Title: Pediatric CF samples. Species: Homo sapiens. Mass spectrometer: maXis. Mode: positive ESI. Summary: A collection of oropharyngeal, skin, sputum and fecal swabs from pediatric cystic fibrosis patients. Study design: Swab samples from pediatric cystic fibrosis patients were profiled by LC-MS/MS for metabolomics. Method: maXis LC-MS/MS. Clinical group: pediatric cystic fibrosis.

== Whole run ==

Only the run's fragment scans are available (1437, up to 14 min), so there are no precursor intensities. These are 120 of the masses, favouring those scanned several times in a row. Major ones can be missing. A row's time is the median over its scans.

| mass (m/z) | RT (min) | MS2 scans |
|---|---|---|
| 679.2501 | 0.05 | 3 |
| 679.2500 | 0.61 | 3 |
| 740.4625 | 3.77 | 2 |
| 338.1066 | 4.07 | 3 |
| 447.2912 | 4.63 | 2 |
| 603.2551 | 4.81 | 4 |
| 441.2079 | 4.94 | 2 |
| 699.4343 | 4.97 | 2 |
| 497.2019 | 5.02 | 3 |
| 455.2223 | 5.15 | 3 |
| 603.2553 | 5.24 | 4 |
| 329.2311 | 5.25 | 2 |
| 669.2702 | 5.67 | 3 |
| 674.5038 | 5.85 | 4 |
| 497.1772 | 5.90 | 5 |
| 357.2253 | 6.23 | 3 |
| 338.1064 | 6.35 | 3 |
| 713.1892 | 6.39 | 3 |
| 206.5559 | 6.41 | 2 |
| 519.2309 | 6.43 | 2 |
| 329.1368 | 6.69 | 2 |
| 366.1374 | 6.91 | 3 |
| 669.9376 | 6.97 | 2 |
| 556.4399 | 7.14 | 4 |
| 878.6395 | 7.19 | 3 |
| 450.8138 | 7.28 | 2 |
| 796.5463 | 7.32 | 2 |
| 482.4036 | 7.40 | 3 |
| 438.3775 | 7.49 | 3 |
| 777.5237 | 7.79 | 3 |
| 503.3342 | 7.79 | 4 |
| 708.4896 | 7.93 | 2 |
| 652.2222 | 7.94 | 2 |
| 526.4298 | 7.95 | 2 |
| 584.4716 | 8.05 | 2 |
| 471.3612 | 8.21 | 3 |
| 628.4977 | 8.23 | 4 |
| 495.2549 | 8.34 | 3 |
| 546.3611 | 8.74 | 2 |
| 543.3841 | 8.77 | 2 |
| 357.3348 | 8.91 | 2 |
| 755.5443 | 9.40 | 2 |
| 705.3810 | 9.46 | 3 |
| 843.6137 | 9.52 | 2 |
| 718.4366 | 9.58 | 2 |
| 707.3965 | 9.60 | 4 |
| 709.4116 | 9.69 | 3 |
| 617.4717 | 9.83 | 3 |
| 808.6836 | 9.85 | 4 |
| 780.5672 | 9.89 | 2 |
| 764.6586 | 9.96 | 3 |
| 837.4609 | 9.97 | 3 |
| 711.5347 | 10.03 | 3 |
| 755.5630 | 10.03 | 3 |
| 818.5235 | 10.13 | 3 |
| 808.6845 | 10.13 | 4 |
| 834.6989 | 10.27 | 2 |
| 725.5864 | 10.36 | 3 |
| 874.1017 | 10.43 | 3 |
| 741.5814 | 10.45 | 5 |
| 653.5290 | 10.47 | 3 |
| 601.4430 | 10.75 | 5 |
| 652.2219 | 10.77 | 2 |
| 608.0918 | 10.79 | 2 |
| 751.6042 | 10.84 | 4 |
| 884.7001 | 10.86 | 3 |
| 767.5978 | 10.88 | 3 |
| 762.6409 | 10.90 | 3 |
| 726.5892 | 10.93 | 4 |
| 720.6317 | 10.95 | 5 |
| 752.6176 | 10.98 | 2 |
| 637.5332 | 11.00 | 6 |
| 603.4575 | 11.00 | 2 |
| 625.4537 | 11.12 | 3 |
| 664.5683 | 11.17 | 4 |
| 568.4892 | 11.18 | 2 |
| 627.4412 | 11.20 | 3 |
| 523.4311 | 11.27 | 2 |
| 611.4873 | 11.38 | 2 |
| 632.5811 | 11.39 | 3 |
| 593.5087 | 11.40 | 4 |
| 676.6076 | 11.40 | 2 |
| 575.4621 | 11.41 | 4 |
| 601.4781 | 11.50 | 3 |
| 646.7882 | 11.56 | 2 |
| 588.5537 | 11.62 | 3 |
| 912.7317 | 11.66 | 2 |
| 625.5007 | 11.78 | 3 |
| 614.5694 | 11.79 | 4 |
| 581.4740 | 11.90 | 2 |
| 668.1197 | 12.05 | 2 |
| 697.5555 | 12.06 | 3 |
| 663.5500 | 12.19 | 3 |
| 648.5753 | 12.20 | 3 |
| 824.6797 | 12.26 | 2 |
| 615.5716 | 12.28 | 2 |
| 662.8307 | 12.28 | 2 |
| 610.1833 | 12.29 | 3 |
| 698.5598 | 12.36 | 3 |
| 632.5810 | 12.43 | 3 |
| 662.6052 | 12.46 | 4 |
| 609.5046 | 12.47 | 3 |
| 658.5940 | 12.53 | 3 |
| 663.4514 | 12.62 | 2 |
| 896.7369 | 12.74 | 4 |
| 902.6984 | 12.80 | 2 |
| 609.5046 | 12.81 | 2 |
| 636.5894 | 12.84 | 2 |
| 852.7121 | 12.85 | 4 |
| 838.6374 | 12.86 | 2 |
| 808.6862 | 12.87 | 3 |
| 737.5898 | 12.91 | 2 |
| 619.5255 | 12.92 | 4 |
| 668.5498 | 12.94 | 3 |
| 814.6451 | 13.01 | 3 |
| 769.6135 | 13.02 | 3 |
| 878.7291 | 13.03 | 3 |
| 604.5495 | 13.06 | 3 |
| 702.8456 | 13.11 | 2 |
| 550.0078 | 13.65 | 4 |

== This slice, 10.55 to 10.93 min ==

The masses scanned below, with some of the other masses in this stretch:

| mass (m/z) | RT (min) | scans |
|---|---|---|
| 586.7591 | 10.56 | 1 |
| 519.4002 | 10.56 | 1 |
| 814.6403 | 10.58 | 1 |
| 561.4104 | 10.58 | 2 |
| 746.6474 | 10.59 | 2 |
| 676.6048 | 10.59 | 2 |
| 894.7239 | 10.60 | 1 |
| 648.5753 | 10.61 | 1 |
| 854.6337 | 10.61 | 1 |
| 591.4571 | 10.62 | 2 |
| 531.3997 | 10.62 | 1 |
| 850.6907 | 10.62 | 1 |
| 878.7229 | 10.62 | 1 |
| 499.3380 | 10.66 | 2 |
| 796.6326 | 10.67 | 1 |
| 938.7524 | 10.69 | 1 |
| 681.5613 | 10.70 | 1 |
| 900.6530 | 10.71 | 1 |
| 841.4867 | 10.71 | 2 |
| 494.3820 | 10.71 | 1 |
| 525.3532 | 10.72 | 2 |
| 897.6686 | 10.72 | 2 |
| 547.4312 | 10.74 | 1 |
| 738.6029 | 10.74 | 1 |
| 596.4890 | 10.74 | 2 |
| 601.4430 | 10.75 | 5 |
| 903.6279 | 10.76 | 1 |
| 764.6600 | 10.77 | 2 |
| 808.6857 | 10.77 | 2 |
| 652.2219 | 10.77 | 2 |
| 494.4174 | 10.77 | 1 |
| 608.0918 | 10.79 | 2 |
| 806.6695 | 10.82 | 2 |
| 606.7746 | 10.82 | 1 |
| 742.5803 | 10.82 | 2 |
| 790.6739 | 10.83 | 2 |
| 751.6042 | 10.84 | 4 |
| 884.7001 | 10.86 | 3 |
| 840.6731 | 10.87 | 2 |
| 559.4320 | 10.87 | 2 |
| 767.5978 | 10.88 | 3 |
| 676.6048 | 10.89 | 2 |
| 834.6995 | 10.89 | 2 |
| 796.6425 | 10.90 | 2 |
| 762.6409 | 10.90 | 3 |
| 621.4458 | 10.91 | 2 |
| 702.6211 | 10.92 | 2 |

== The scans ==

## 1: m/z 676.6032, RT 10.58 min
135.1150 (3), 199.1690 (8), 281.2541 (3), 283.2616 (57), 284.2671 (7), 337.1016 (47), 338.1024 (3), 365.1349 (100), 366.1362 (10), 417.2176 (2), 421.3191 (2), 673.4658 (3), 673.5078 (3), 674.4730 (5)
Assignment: Ion formula probably C39H82NO7+.

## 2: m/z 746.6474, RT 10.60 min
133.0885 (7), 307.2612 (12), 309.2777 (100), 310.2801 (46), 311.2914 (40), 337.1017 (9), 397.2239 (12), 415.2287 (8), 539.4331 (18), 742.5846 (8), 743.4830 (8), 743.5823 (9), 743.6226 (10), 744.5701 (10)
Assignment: Ion formula probably C43H88NO8+. This ion alone may not settle the call.

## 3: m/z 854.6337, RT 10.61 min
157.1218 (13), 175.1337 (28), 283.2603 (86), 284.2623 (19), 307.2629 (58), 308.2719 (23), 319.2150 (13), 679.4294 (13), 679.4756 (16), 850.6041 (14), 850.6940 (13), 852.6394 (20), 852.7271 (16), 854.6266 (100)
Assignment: Fragments with one fitting formula: 157.1218 C9H17O2+.

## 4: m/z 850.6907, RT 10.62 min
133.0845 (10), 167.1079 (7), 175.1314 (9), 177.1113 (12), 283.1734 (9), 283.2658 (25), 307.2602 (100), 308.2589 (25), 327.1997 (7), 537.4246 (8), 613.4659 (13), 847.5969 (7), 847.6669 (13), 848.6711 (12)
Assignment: Ion formula probably C54H92NO6+.

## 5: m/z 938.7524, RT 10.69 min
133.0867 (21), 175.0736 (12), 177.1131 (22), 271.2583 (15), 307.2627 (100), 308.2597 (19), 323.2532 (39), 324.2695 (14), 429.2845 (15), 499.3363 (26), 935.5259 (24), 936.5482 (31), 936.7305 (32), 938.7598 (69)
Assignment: Unassigned.

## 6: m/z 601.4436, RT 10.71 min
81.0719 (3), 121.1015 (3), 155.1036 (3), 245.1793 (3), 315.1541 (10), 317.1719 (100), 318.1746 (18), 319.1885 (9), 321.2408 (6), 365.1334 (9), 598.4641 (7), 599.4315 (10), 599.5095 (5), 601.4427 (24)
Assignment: Ion formula probably C37H61O6+. This scan alone may not settle the call.

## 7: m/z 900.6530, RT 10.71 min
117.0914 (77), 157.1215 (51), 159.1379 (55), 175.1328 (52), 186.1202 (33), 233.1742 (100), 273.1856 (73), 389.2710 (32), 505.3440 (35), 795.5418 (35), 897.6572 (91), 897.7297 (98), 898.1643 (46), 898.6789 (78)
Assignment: Fragments with one fitting formula: 159.1379 C9H19O2+, 117.0914 C6H13O2+.

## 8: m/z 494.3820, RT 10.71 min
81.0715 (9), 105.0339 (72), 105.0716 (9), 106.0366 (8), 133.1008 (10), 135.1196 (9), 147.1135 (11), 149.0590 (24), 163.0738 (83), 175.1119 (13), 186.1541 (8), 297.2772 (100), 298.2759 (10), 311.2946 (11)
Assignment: Fragments with one fitting formula: 133.1008 C10H13+.

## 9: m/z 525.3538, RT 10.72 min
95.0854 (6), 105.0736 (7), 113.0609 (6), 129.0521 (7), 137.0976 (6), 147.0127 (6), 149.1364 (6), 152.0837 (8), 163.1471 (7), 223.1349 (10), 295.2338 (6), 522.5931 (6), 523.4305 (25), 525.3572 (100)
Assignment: Fragments with one fitting formula: 163.1471 C12H19+, 95.0854 C7H11+.

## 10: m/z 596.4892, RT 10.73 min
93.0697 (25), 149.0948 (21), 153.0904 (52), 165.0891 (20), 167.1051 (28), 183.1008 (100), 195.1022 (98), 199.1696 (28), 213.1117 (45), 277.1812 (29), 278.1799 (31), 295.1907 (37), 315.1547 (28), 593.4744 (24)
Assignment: Ion formula probably C35H66NO6+. This scan alone may not settle the call.

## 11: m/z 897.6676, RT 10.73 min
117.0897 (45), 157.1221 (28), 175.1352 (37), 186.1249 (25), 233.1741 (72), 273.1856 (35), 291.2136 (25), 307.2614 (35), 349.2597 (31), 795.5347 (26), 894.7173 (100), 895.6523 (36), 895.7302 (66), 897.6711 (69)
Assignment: Fragments with one fitting formula: 157.1221 C9H17O2+.

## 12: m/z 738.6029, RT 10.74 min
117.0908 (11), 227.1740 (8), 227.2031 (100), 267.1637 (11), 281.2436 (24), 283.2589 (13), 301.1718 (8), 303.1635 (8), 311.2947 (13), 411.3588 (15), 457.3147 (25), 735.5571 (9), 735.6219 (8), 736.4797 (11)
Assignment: Fragments with one fitting formula: 117.0908 C6H13O2+.

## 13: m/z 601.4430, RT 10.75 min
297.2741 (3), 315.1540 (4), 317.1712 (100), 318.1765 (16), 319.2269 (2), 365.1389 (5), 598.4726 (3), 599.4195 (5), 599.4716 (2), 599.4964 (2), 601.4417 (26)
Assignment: Ion formula probably C37H61O6+. This scan alone may not settle the call. Much of the strong signal is not assigned to this ion.

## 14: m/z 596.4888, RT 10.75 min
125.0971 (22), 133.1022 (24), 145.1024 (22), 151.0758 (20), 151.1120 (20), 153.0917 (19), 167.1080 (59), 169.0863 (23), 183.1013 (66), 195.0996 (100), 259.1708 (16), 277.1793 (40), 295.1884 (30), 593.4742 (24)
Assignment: Ion formula probably C35H66NO6+. This scan alone may not settle the call.

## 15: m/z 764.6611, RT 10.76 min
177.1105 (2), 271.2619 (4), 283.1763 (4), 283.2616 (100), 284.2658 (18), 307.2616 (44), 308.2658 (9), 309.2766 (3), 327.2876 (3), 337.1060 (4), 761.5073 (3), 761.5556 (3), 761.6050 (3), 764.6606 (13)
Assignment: Ion formula probably C43H90NO9+.
Ranked candidates for C43H86O9 [M+NH4]+:
CCCCCCCCCCCCCCCC(=O)OCCOCCOCCOCCOCCOCCOCCOCCCCCCCCCCCCC (0.48)
other (0.52)
Fragment ions:
764.6606: precursor
307.2616: C20H35O2+
283.2616: C18H35O2+
271.2619: C17H35O2+

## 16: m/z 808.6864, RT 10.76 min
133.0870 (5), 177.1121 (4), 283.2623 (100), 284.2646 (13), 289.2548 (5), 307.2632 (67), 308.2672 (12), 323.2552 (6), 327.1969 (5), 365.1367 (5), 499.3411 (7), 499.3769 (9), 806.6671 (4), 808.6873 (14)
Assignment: [M+NH4]+ of C45H90O10; probably CCCCCCCCCCCCCCCC(=O)OCCOCCOCCOCCOCCOCCOCCOCCOCCCCCCCCCCCCC or a near isomer.
Fragment ions:
808.6873: precursor
307.2632: C20H35O2+
283.2623: C18H35O2+

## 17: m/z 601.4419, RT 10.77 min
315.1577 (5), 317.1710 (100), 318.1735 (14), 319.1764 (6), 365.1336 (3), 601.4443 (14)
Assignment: Ion formula probably C37H61O6+. This scan alone may not settle the call. Much of the strong signal is not assigned to this ion.

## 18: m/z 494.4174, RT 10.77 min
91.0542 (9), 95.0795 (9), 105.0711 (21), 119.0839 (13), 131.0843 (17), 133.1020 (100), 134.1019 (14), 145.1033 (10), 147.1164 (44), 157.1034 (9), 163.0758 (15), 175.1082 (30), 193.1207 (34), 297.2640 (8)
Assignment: Ion formula probably C30H56NO4+. This scan alone may not settle the call.

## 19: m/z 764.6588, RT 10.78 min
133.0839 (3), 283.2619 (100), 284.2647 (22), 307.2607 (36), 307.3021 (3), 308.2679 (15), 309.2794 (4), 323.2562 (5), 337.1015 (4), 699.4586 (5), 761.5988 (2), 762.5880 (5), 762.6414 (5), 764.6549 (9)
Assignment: Ion formula probably C43H90NO9+.
Ranked candidates for C43H86O9 [M+NH4]+:
CCCCCCCCCCCCCCCC(=O)OCCOCCOCCOCCOCCOCCOCCOCCCCCCCCCCCCC (0.48)
other (0.52)
Fragment ions:
764.6549: precursor
323.2562: C20H35O3+
309.2794: C20H37O2+
307.2607: C20H35O2+
283.2619: C18H35O2+

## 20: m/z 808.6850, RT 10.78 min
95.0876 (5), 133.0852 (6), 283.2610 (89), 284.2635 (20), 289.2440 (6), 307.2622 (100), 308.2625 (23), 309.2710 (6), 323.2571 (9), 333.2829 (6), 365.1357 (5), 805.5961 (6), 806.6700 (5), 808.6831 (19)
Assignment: [M+NH4]+ of C45H90O10; probably CCCCCCCCCCCCCCCC(=O)OCCOCCOCCOCCOCCOCCOCCOCCOCCCCCCCCCCCCC or a near isomer.
Fragment ions:
808.6831: precursor
323.2571: C20H35O3+
307.2622: C20H35O2+
283.2610: C18H35O2+

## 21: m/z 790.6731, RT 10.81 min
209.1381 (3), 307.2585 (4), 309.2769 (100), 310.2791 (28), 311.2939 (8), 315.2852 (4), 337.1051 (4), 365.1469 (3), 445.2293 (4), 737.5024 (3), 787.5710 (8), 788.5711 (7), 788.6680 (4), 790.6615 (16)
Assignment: Ion formula probably C45H92NO9+.
Ranked candidates for C45H88O9 [M+NH4]+:
CCCCCCCCC=CCCCCCCCC(=O)OCCOCCOCCOCCOCCOCCOCCOCCCCCCCCCCCCC (in silico) (0.13)
other (0.87)
Fragment ions:
311.2939: C20H39O2+
309.2769: C20H37O2+

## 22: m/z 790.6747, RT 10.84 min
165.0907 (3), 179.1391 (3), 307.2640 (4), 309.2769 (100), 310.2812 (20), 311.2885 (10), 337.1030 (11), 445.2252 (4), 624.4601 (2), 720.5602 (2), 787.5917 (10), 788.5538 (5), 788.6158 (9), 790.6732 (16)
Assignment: Ion C45H92NO9+, likely [M+NH4]+ of C45H88O9; structure open. This scan alone may not settle the call.
Ranked candidates for C45H88O9 [M+NH4]+:
CCCCCCCCC=CCCCCCCCC(=O)OCCOCCOCCOCCOCCOCCOCCOCCCCCCCCCCCCC (in silico) (0.15)
other (0.85)
Fragment ions:
790.6732: precursor
309.2769: C20H37O2+

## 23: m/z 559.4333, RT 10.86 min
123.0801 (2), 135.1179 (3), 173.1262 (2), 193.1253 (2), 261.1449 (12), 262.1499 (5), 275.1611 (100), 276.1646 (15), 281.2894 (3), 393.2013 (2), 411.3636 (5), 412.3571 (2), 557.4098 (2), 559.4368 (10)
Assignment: Ion formula probably C33H60NaO5+. This scan alone may not settle the call.
Fragment ions:
559.4368: precursor
275.1611: C15H24NaO3+
261.1449: C14H22NaO3+

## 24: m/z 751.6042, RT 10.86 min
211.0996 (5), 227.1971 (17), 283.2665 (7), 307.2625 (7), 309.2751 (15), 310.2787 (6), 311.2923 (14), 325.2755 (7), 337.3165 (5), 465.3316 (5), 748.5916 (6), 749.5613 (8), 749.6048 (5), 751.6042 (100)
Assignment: Unassigned.

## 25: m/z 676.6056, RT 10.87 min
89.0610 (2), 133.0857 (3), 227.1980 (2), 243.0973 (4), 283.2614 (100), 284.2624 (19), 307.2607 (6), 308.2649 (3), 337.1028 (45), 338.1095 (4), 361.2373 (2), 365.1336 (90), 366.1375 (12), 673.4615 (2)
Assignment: [M+NH4]+ of C39H78O7; probably CCCCCCCCCCCCCCCC(=O)OCCOCCOCCOCCOCCOCCCCCCCCCCCCC or a near isomer.

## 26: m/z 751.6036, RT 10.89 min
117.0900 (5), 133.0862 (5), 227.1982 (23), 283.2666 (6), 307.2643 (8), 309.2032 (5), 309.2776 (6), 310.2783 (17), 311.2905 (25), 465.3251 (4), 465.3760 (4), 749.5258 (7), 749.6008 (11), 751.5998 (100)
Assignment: Fragments with one fitting formula: 133.0862 C6H13O3+. Often a marker: 133.0862 (polyethylene glycol unit); isomers are possible.

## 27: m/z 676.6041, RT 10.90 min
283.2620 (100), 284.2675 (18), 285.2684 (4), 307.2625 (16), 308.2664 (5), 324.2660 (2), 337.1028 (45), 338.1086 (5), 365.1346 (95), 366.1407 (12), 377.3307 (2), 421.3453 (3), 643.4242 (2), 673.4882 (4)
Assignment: [M+NH4]+ of C39H78O7; probably CCCCCCCCCCCCCCCC(=O)OCCOCCOCCOCCOCCOCCCCCCCCCCCCC or a near isomer.

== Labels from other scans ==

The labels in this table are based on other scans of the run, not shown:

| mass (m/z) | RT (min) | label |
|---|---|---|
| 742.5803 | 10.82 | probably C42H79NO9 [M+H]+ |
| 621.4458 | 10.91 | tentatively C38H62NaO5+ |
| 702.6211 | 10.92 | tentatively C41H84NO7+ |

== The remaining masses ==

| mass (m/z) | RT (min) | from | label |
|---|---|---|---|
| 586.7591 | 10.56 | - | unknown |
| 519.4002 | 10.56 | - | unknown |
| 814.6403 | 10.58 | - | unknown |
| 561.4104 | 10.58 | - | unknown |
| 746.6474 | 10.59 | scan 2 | tentatively C43H88NO8+ |
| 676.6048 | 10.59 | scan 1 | tentatively C39H82NO7+ |
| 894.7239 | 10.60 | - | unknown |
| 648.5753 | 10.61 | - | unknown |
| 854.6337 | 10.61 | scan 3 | unknown |
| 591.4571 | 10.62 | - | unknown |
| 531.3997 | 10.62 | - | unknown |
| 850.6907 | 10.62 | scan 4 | tentatively C54H92NO6+ |
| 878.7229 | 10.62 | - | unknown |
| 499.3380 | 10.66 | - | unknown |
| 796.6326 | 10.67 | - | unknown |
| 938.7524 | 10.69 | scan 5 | unknown |
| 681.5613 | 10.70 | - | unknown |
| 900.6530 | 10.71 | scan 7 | unknown |
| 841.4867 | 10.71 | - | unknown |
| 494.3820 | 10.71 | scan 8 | unknown |
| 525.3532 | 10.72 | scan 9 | unknown |
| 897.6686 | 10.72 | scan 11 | unknown |
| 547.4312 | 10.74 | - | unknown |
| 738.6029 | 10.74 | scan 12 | unknown |
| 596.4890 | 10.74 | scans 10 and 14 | tentatively C35H66NO6+ |
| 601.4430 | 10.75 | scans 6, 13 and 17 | tentatively C37H61O6+ |
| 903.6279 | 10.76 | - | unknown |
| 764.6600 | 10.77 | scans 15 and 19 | tentatively C43H90NO9+ |
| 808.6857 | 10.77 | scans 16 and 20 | likely CCCCCCCCCCCCCCCC(=O)OCCOCCOCCOCCOCCOCCOCCOCCOCCCCCCCCCCCCC or an isomer, C45H90O10 [M+NH4]+, usually a lab contaminant |
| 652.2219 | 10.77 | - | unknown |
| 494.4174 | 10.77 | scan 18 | tentatively C30H56NO4+ |
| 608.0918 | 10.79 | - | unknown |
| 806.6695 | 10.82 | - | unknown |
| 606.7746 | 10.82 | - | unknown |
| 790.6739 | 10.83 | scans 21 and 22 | probably C45H88O9 [M+NH4]+ |
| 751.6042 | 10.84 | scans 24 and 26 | unknown |
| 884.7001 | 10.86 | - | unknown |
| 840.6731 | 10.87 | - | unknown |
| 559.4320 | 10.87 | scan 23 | tentatively C33H60NaO5+ |
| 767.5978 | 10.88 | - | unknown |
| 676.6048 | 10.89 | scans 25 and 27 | likely CCCCCCCCCCCCCCCC(=O)OCCOCCOCCOCCOCCOCCCCCCCCCCCCC or an isomer, C39H78O7 [M+NH4]+, usually a lab contaminant |
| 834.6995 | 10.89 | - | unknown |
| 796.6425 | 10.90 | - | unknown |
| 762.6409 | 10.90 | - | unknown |